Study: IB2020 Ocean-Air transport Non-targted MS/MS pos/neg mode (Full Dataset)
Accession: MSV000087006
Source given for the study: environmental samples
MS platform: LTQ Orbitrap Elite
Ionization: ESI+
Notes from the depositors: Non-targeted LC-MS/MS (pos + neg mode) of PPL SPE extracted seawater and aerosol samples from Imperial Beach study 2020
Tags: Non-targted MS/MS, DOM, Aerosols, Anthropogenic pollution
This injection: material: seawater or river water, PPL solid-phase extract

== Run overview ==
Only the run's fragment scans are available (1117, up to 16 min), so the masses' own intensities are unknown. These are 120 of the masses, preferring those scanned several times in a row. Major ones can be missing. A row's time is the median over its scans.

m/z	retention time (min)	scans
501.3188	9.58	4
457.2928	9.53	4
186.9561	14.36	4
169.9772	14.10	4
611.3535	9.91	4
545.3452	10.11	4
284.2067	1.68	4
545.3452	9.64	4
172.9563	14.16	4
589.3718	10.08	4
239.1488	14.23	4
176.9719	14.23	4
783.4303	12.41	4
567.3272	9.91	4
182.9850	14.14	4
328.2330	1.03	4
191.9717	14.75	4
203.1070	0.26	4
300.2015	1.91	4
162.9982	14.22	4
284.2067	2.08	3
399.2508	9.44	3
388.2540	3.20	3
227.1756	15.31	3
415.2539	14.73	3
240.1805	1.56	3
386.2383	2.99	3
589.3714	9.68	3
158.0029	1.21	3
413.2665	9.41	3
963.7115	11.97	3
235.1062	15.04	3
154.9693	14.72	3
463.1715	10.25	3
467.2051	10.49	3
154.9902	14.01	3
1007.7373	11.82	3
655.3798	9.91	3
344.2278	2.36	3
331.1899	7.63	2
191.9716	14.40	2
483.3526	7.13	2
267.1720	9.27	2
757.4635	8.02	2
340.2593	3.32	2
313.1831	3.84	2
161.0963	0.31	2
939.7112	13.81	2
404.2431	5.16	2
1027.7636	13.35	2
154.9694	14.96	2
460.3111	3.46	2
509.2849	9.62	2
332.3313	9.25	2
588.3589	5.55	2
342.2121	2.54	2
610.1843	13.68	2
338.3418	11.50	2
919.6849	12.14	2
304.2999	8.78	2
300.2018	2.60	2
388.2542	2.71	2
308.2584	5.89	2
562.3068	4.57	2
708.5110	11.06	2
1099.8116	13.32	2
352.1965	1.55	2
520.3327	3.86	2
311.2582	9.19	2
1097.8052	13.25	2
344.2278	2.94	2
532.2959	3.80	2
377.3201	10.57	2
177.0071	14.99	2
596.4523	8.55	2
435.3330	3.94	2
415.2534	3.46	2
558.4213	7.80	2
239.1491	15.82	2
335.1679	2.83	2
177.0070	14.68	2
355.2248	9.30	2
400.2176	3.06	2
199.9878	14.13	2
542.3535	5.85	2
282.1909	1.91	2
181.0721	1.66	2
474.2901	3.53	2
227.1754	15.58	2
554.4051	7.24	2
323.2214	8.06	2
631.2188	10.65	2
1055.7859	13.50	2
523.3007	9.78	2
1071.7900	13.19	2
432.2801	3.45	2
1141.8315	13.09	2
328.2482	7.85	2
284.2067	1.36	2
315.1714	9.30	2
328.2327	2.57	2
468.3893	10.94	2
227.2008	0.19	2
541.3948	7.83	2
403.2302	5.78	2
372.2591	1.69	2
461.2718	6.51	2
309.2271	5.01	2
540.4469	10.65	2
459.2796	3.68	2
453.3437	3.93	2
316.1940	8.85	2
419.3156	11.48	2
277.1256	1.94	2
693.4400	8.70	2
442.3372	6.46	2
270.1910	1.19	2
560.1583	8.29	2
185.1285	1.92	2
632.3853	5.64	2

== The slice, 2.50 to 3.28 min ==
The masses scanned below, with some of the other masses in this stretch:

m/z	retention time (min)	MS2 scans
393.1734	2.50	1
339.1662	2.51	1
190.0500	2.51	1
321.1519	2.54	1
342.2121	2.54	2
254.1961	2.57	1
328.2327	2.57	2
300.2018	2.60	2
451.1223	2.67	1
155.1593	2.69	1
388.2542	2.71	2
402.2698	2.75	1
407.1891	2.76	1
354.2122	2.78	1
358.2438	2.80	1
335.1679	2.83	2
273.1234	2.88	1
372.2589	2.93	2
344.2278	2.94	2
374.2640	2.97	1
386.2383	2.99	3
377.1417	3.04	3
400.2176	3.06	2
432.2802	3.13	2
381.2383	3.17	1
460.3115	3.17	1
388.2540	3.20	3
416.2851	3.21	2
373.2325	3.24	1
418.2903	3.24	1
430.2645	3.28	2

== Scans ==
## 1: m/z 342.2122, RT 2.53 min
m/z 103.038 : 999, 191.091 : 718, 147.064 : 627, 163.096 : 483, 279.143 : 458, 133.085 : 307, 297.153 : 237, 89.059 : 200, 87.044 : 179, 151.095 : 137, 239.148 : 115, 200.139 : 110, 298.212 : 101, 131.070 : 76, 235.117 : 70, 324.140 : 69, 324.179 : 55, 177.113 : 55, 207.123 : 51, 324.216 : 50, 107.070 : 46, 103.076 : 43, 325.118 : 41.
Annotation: C14H32NO8+; most likely C14H28O8 as [M+NH4]+. No structure assigned. Estimated probability 0.88.
Possible structures for C14H28O8 [M+NH4]+ (probability): CCOC(=O)COCCOCCOCCOCCOCCO, p=0.07; CCOC(COCCOCCOCCOCC(=O)O)OCC (in silico), p=0.05; other, p=0.88
Peak assignments: m/z 87.044 C4H7O2+; m/z 89.059 C4H9O2+; m/z 103.038 C4H7O3+; m/z 103.076 C5H11O2+; m/z 107.070 C4H11O3+; m/z 131.070 C6H11O3+; m/z 133.085 C6H13O3+; m/z 147.064 C6H11O4+; m/z 151.095 C6H15O4+ (loss of C8H17NO4); m/z 163.096 C7H15O4+ (loss of C7H17NO4); m/z 239.148 C10H23O6+ (loss of C4H9NO2); m/z 279.143 C12H23O7+; m/z 297.153 C12H25O8+ (loss of C2H7N)

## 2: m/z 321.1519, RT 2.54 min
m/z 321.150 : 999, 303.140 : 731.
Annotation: Tentative composition C18H25O3S+. Estimated probability 0.54.
Peak assignments: m/z 303.140 C18H23O2S+ (loss of H2O); m/z 321.150 precursor

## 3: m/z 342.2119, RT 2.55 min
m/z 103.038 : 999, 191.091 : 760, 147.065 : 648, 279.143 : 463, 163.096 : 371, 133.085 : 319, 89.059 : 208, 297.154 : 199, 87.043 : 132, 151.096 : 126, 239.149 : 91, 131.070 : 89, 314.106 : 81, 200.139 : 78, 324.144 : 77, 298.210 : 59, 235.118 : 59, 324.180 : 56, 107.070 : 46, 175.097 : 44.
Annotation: C14H32NO8+; most likely C14H28O8 as [M+NH4]+. No structure assigned. Estimated probability 0.88.
Possible structures for C14H28O8 [M+NH4]+ (probability): CCOC(=O)COCCOCCOCCOCCOCCO, p=0.07; CCOC(COCCOCCOCCOCC(=O)O)OCC (in silico), p=0.05; other, p=0.88
Peak assignments: m/z 87.043 C4H7O2+; m/z 89.059 C4H9O2+; m/z 103.038 C4H7O3+; m/z 107.070 C4H11O3+; m/z 131.070 C6H11O3+; m/z 133.085 C6H13O3+; m/z 147.065 C6H11O4+; m/z 151.096 C6H15O4+ (loss of C8H17NO4); m/z 163.096 C7H15O4+ (loss of C7H17NO4); m/z 279.143 C12H23O7+

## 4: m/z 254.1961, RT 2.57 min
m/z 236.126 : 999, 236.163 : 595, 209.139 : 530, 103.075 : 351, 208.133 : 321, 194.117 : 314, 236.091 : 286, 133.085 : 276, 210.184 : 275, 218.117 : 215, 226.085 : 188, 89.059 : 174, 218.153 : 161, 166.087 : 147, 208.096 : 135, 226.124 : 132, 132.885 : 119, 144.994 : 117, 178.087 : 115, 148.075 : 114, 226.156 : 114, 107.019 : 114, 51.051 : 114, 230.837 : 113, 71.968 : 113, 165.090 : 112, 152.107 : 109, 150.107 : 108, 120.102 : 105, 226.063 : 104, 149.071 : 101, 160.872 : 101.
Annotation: Tentative composition C11H28NO5+. This scan alone may not settle the call.

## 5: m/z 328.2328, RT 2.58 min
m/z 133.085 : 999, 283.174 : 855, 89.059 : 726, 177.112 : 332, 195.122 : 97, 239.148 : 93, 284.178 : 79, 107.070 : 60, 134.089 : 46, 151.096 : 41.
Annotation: Tentatively CCOCCOCCOCCOCCOCCOCCO (C14H30O7, [M+NH4]+). Estimated probability 0.63. Likely class: Organooxygen compounds.
Possible structures for C14H30O7 [M+NH4]+ (probability): CCOCCOCCOCCOCCOCCOCCO, p=0.63; other, p=0.37
Peak assignments: m/z 89.059 C4H9O2+; m/z 107.070 C4H11O3+; m/z 133.085 C6H13O3+; m/z 151.096 C6H15O4+ (loss of C8H19NO3); m/z 177.112 C8H17O4+; m/z 195.122 C8H19O5+ (loss of C6H15NO2); m/z 239.148 C10H23O6+ (loss of C4H11NO); m/z 283.174 C12H27O7+ (loss of C2H7N)

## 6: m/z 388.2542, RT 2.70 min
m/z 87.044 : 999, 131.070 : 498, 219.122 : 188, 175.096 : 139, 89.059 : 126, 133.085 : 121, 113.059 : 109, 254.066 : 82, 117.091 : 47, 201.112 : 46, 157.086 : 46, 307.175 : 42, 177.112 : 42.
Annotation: [M+NH4]+ of C16H34O9; a weak lead is Octaethylene glycol, OCCOCCOCCOCCOCCOCCOCCOCCO or something close to it. Estimated probability 0.65. Likely class: Organooxygen compounds.
Possible structures for C16H34O9 [M+NH4]+ (probability): Octaethylene glycol, OCCOCCOCCOCCOCCOCCOCCOCCO, p=0.45; other, p=0.55
Peak assignments: m/z 87.044 C4H7O2+; m/z 89.059 C4H9O2+; m/z 113.059 C6H9O2+; m/z 117.091 C6H13O2+; m/z 131.070 C6H11O3+; m/z 133.085 C6H13O3+; m/z 157.086 C8H13O3+; m/z 175.096 C8H15O4+; m/z 177.112 C8H17O4+; m/z 201.112 C10H17O4+; m/z 307.175 C14H27O7+

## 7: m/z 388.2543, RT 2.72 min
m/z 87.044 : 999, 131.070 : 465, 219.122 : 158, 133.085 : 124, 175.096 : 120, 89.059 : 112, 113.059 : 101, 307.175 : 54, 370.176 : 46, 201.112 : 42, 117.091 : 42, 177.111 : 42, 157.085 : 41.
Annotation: [M+NH4]+ of C16H34O9; a weak lead is Octaethylene glycol, OCCOCCOCCOCCOCCOCCOCCOCCO or something close to it. Estimated probability 0.66. Likely class: Organooxygen compounds.
Possible structures for C16H34O9 [M+NH4]+ (probability): Octaethylene glycol, OCCOCCOCCOCCOCCOCCOCCOCCO, p=0.46; other, p=0.54
Peak assignments: m/z 87.044 C4H7O2+; m/z 89.059 C4H9O2+; m/z 113.059 C6H9O2+; m/z 117.091 C6H13O2+; m/z 131.070 C6H11O3+; m/z 133.085 C6H13O3+; m/z 157.085 C8H13O3+; m/z 175.096 C8H15O4+; m/z 177.111 C8H17O4+; m/z 201.112 C10H17O4+

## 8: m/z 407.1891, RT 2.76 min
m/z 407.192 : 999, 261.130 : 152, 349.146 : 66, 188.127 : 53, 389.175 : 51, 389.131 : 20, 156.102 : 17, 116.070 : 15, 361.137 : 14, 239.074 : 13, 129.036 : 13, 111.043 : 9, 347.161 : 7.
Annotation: Neutral losses: C6H10O4 to 261.130. Low-mass fragments fit 156.102 C8H14NO2+, 116.070 C5H10NO2+, 111.043 C6H7O2+.

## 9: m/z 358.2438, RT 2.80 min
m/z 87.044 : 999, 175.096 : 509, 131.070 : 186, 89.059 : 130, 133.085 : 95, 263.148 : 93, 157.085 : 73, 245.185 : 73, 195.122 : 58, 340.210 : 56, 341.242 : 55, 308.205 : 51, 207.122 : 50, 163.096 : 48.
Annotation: C15H36NO8+; most likely C15H32O8 as [M+NH4]+. No structure assigned. Estimated probability 0.77. Likely class: Organooxygen compounds. This scan alone may not settle the call.
Possible structures for C15H32O8 [M+NH4]+ (probability): COCCOCCOCCOCCOCCOCCOCCO, p=0.27; OCCCOCCOCCOCCOCCOCCOCCO, p=0.05; CC(O)COCCOCCOCCOCCOCCOCCO, p=0.03; other, p=0.65
Peak assignments: m/z 87.044 C4H7O2+; m/z 89.059 C4H9O2+; m/z 131.070 C6H11O3+; m/z 133.085 C6H13O3+; m/z 157.085 C8H13O3+; m/z 163.096 C7H15O4+; m/z 175.096 C8H15O4+; m/z 195.122 C8H19O5+ (loss of C7H17NO3); m/z 263.148 C12H23O6+; m/z 308.205 C14H30NO6+

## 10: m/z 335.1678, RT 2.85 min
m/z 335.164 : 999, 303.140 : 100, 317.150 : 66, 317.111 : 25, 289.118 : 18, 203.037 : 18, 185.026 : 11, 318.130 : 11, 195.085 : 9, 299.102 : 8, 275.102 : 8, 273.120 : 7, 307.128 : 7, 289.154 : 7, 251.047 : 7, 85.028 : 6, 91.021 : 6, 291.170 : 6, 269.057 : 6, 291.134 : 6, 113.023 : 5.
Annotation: Neutral losses: CH4O to 303.140. Low-mass fragments fit 113.023 C5H5O3+, 85.028 C4H5O2+.

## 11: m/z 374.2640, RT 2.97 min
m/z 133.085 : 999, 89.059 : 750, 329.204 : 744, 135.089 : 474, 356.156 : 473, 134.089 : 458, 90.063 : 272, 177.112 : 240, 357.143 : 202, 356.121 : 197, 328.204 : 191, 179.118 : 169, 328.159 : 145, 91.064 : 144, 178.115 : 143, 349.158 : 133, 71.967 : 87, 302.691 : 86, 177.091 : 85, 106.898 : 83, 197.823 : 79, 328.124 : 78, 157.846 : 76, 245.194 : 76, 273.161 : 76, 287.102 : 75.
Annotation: Neutral losses: C2H7N to 329.204. Low-mass fragments fit 133.085 C6H13O3+, 89.059 C4H9O2+.

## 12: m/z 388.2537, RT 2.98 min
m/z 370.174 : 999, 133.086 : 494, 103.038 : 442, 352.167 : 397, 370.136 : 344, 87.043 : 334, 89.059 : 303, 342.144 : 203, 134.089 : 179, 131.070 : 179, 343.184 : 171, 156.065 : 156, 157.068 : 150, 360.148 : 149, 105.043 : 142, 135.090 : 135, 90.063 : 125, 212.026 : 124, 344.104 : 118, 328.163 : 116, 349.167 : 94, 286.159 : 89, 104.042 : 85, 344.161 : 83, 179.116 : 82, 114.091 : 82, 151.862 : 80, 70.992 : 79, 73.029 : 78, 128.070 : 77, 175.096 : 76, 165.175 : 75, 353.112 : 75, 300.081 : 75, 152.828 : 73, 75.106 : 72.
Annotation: Tentative composition C16H38NO9+. This scan alone may not settle the call.

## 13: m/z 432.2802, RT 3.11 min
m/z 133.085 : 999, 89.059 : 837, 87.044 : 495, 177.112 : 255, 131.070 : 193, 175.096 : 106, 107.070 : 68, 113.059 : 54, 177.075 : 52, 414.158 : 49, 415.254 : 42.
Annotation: [M+NH4]+ of C18H38O10, probably Nonaethylene glycol, OCCOCCOCCOCCOCCOCCOCCOCCOCCO. Estimated probability 0.85. Likely class: Organooxygen compounds.
Possible structures for C18H38O10 [M+NH4]+ (probability): Nonaethylene glycol, OCCOCCOCCOCCOCCOCCOCCOCCOCCO, p=0.85; other, p=0.15
Peak assignments: m/z 87.044 C4H7O2+; m/z 89.059 C4H9O2+ from *CCOCCO; m/z 107.070 C4H11O3+ from *OCCOCCO; m/z 113.059 C6H9O2+; m/z 131.070 C6H11O3+; m/z 133.085 C6H13O3+ from *CCOCCOCCO; m/z 175.096 C8H15O4+; m/z 177.075 C7H13O5+; m/z 177.112 C8H17O4+ from *CCOCCOCCOCCO

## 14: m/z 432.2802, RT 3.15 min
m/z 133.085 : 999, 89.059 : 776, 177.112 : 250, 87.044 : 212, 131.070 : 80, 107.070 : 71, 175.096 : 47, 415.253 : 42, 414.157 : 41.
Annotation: [M+NH4]+ of C18H38O10, probably Nonaethylene glycol, OCCOCCOCCOCCOCCOCCOCCOCCOCCO. Estimated probability 0.87. Likely class: Organooxygen compounds.
Possible structures for C18H38O10 [M+NH4]+ (probability): Nonaethylene glycol, OCCOCCOCCOCCOCCOCCOCCOCCOCCO, p=0.87; other, p=0.13
Peak assignments: m/z 87.044 C4H7O2+; m/z 89.059 C4H9O2+ from *CCOCCO; m/z 107.070 C4H11O3+ from *OCCOCCO; m/z 131.070 C6H11O3+; m/z 133.085 C6H13O3+ from *CCOCCOCCO; m/z 175.096 C8H15O4+; m/z 177.112 C8H17O4+ from *CCOCCOCCOCCO; m/z 415.253 C18H39O10+ (loss of NH3)

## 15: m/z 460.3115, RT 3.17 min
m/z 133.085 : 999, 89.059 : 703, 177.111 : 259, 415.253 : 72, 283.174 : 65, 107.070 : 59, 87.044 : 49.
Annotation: Tentatively PEG-10EO, CCOCCOCCOCCOCCOCCOCCOCCOCCOCCO (C20H42O10, [M+NH4]+). Estimated probability 0.54. Likely class: Organooxygen compounds.
Possible structures for C20H42O10 [M+NH4]+ (probability): PEG-10EO, CCOCCOCCOCCOCCOCCOCCOCCOCCOCCO, p=0.54; other, p=0.46
Peak assignments: m/z 87.044 C4H7O2+; m/z 89.059 C4H9O2+; m/z 107.070 C4H11O3+; m/z 133.085 C6H13O3+; m/z 177.111 C8H17O4+; m/z 283.174 C12H27O7+ (loss of C8H19NO3); m/z 415.253 C18H39O10+ (loss of C2H7N)

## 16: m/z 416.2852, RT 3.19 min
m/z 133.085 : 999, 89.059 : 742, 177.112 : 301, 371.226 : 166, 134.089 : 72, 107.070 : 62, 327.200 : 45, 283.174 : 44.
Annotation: C18H42NO9+; most likely C18H38O9 as [M+NH4]+. No structure assigned. Estimated probability 0.84. Likely class: Organooxygen compounds.
Possible structures for C18H38O9 [M+NH4]+ (probability): 3,6,9,12,15,18,21,24-octaoxahexacosan-1-ol, CCOCCOCCOCCOCCOCCOCCOCCOCCO, p=0.41; other, p=0.59
Peak assignments: m/z 89.059 C4H9O2+; m/z 107.070 C4H11O3+; m/z 133.085 C6H13O3+; m/z 177.112 C8H17O4+; m/z 283.174 C12H27O7+ (loss of C6H15NO2); m/z 327.200 C14H31O8+ (loss of C4H11NO); m/z 371.226 C16H35O9+ (loss of C2H7N)

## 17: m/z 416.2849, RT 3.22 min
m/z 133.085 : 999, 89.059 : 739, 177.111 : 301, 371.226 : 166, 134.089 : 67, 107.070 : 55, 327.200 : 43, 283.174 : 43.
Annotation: C18H42NO9+; most likely C18H38O9 as [M+NH4]+. No structure assigned. Estimated probability 0.84. Likely class: Organooxygen compounds.
Possible structures for C18H38O9 [M+NH4]+ (probability): 3,6,9,12,15,18,21,24-octaoxahexacosan-1-ol, CCOCCOCCOCCOCCOCCOCCOCCOCCO, p=0.41; other, p=0.59
Peak assignments: m/z 89.059 C4H9O2+; m/z 107.070 C4H11O3+; m/z 133.085 C6H13O3+; m/z 177.111 C8H17O4+; m/z 283.174 C12H27O7+ (loss of C6H15NO2); m/z 327.200 C14H31O8+ (loss of C4H11NO); m/z 371.226 C16H35O9+ (loss of C2H7N)

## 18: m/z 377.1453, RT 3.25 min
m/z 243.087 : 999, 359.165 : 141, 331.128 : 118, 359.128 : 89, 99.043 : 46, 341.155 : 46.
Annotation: [M+H]+ of C17H20N4O6; probably Riboflavin, Cc1cc2nc3c(=O)[nH]c(=O)nc-3n(CC(O)C(O)C(O)CO)c2cc1C or a near isomer. Estimated probability 0.88. Likely class: Pteridines and derivatives.
Possible structures for C17H20N4O6 [M+H]+ (probability): Riboflavin, Cc1cc2nc3c(=O)[nH]c(=O)nc-3n(CC(O)C(O)C(O)CO)c2cc1C, p=0.39; Cc1ccc2c(nc3c(=O)[nH]c(=O)nc-3n2CC(O)C(O)C(O)CO)c1C, p=0.04; other, p=0.57
Peak assignments: m/z 99.043 C5H7O2+; m/z 243.087 C12H11N4O2+ (loss of C5H10O4)

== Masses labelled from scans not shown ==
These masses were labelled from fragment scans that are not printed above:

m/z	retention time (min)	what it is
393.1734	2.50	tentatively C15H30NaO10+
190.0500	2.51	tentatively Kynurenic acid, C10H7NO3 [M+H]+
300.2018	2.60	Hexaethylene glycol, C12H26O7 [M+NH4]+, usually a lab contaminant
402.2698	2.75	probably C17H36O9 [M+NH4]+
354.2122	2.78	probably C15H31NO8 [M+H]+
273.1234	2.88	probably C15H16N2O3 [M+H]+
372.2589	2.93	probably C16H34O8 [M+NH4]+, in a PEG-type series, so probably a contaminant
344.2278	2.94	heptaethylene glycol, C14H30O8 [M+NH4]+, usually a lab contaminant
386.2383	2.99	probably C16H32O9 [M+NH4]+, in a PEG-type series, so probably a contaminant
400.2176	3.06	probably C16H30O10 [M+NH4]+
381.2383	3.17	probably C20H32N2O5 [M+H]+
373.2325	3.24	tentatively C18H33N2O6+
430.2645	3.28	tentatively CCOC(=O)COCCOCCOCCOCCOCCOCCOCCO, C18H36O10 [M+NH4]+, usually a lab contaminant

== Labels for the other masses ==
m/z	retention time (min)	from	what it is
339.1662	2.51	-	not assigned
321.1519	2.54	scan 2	tentatively C18H25O3S+
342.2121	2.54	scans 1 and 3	probably C14H28O8 [M+NH4]+, in a PEG-type series, so probably a contaminant
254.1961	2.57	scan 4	tentatively C11H28NO5+
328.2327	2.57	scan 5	tentatively CCOCCOCCOCCOCCOCCOCCO, C14H30O7 [M+NH4]+, usually a lab contaminant
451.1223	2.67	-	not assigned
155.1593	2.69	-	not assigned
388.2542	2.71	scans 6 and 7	tentatively Octaethylene glycol or an isomer, C16H34O9 [M+NH4]+, usually a lab contaminant
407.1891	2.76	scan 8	not assigned
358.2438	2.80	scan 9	probably C15H32O8 [M+NH4]+
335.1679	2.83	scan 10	not assigned
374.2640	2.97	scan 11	not assigned
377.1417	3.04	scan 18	likely Riboflavin or an isomer, C17H20N4O6 [M+H]+
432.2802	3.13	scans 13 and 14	likely Nonaethylene glycol, C18H38O10 [M+NH4]+, usually a lab contaminant
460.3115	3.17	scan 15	tentatively PEG-10EO, C20H42O10 [M+NH4]+, usually a lab contaminant
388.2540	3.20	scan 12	tentatively C16H38NO9+, in a PEG-type series, so probably a contaminant
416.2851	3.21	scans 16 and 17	probably C18H38O9 [M+NH4]+, in a PEG-type series, so probably a contaminant
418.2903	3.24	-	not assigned